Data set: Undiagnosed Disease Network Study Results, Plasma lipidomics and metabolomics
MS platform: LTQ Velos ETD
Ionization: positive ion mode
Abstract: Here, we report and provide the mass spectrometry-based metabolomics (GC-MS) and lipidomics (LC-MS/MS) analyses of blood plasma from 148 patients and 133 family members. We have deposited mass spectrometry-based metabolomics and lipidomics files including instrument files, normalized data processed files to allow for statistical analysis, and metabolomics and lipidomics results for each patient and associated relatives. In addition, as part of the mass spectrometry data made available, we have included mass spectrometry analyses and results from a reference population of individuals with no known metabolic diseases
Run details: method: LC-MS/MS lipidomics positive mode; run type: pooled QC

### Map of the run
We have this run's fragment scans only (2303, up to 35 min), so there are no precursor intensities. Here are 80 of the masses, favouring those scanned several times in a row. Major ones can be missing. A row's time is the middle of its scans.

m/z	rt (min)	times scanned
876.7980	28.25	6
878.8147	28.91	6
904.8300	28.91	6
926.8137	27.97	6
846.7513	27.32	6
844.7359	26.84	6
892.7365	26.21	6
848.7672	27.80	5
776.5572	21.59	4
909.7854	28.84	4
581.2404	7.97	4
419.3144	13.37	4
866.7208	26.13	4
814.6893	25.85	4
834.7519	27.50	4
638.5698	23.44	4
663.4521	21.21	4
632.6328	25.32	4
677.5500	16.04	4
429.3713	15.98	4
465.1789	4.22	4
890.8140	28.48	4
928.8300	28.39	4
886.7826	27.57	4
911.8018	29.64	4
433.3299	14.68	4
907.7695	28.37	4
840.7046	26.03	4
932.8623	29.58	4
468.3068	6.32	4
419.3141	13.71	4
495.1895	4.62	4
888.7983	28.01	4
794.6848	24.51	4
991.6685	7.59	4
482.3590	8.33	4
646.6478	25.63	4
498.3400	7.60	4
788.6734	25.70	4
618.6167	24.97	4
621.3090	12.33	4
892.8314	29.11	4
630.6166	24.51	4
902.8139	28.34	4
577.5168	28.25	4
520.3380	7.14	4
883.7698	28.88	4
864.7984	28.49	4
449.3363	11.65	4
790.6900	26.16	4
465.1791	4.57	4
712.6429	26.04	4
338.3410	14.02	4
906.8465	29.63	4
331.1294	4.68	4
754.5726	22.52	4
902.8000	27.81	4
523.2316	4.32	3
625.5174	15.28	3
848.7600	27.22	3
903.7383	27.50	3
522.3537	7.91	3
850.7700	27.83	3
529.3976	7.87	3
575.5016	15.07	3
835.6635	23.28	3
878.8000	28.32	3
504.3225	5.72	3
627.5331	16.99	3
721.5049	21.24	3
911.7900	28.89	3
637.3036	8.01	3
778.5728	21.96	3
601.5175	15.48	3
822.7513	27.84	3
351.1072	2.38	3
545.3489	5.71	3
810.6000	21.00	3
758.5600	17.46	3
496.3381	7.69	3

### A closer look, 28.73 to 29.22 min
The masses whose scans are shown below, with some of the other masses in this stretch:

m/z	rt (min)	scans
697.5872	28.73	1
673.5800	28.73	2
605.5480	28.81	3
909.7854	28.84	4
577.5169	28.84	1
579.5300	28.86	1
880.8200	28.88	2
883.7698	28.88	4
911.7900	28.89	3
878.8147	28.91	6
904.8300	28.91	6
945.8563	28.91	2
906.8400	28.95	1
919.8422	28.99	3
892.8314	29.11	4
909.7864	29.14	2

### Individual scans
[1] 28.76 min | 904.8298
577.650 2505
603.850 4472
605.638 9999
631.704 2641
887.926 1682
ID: Ion formula probably C57H110NO6+. This scan alone may not settle the call.

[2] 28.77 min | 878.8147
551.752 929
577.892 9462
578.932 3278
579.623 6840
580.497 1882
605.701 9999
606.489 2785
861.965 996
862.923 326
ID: Ion formula probably C55H108NO6+. This scan alone may not settle the call.

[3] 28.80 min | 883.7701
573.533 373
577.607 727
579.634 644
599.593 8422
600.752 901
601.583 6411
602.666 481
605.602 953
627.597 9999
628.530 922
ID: Ion formula C55H104NaO6+; adduct and structure open. This scan alone may not settle the call.

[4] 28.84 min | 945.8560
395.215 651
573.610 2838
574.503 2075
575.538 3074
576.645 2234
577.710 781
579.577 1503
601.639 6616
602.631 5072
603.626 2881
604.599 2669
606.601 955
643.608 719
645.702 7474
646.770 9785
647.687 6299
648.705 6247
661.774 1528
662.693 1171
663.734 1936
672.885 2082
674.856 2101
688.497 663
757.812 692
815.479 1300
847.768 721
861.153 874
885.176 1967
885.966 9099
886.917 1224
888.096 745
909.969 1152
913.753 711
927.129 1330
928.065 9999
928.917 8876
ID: Ion formula probably C59H113N2O6+. Another ion of the same compound would help confirm this.

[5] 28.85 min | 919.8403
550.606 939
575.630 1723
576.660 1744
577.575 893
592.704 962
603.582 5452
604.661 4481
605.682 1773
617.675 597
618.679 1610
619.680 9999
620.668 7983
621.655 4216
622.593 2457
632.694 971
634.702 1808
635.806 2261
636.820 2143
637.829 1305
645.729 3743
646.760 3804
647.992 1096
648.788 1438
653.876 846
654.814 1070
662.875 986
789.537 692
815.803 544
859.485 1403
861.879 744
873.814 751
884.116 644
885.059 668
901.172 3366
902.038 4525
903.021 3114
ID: Ion formula probably C57H111N2O6+. Another ion of the same compound would help confirm this.

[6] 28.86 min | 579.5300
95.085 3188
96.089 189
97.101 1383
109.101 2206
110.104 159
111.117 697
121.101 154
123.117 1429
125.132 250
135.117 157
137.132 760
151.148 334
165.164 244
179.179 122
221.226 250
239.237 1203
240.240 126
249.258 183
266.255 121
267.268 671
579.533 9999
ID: Ion formula probably C37H71O4+.
Fragment ions:
- 95.085 C7H11+
- 97.101 C7H13+
- 109.101 C8H13+
- 111.117 C8H15+
- 121.101 C9H13+
- 123.117 C9H15+
- 125.132 C9H17+
- 135.117 C10H15+
- 137.132 C10H17+
- 151.148 C11H19+
- 165.164 C12H21+
- 221.226 C16H29+
- 239.237 C16H31O+
- 249.258 C18H33+
- 267.268 C18H35O+
- 579.533 C37H71O4+ (precursor)

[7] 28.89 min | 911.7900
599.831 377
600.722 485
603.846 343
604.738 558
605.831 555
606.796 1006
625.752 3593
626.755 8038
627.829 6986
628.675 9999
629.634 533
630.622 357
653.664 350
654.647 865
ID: Ion formula probably C57H106NaO6+. What was isolated is the M+2 isotope of that ion.

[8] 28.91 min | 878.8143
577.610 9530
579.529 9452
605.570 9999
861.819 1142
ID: Ion formula C55H108NO6+; adduct and structure open.

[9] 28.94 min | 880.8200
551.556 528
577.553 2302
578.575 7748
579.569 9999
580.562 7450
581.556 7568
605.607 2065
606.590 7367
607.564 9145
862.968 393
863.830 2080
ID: Ion formula probably C55H108NO6+. What was isolated is the M+2 isotope of that ion.

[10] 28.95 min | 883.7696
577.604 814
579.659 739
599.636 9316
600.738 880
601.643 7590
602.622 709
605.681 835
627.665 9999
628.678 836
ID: Ion formula C55H104NaO6+; adduct and structure open. This scan alone may not settle the call.

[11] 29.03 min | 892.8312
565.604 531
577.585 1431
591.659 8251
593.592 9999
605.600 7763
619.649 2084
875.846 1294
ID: Ion formula probably C56H110NO6+. This scan alone may not settle the call.

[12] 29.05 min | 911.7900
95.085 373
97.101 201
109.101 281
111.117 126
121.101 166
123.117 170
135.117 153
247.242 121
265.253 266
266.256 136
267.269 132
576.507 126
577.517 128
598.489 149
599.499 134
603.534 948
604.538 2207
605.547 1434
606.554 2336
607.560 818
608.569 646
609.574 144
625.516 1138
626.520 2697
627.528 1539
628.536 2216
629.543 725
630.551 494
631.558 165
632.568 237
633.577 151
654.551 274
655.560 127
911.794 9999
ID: Ion formula probably C57H106NaO6+. What was isolated is the M+2 isotope of that ion.

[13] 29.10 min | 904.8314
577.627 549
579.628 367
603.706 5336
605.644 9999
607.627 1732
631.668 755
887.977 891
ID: Ion formula C57H110NO6+; adduct and structure open. This scan alone may not settle the call.
Fragment ions:
- 577.627 C40H81O+

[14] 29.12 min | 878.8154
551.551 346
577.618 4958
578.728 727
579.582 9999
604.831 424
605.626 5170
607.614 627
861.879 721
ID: Ion formula probably C55H108NO6+.

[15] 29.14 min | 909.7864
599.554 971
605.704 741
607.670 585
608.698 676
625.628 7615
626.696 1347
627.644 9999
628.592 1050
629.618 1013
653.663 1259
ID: Ion C57H106NaO6+, likely [M+Na]+ of C57H106O6; structure open. Class: Glycerolipids. This scan alone may not settle the call.
Fragment ions:
- 625.628 C44H81O+
- 627.644 C44H83O+
- 629.618 C41H82NaO2+

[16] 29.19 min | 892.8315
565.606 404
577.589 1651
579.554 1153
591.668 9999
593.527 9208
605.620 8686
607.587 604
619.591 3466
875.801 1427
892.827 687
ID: Ion formula probably C56H110NO6+. This scan alone may not settle the call.

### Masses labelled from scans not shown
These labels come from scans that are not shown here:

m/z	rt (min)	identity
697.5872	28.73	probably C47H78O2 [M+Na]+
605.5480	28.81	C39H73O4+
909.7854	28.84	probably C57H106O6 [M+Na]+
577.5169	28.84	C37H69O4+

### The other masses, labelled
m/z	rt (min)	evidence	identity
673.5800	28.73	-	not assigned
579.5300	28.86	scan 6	tentatively C37H71O4+
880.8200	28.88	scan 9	perhaps an isotope peak of C55H108NO6+
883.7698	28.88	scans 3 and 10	probably C55H104NaO6+
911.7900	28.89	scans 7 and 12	perhaps an isotope peak of C57H106NaO6+
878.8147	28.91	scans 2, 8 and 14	tentatively C55H108NO6+
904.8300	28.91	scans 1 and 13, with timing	probably [M+NH4]+ of the molecule that gives 909.7854 (C57H106O6)
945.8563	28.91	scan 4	tentatively C59H113N2O6+
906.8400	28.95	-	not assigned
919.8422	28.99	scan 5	tentatively C57H111N2O6+
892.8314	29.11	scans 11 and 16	tentatively C56H110NO6+
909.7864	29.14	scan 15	probably C57H106O6 [M+Na]+

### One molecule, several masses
- At 28.84 min, 2 masses probably come from one molecule, C57H106O6: 909.7854 [M+Na]+ and 904.8300 [M+NH4]+.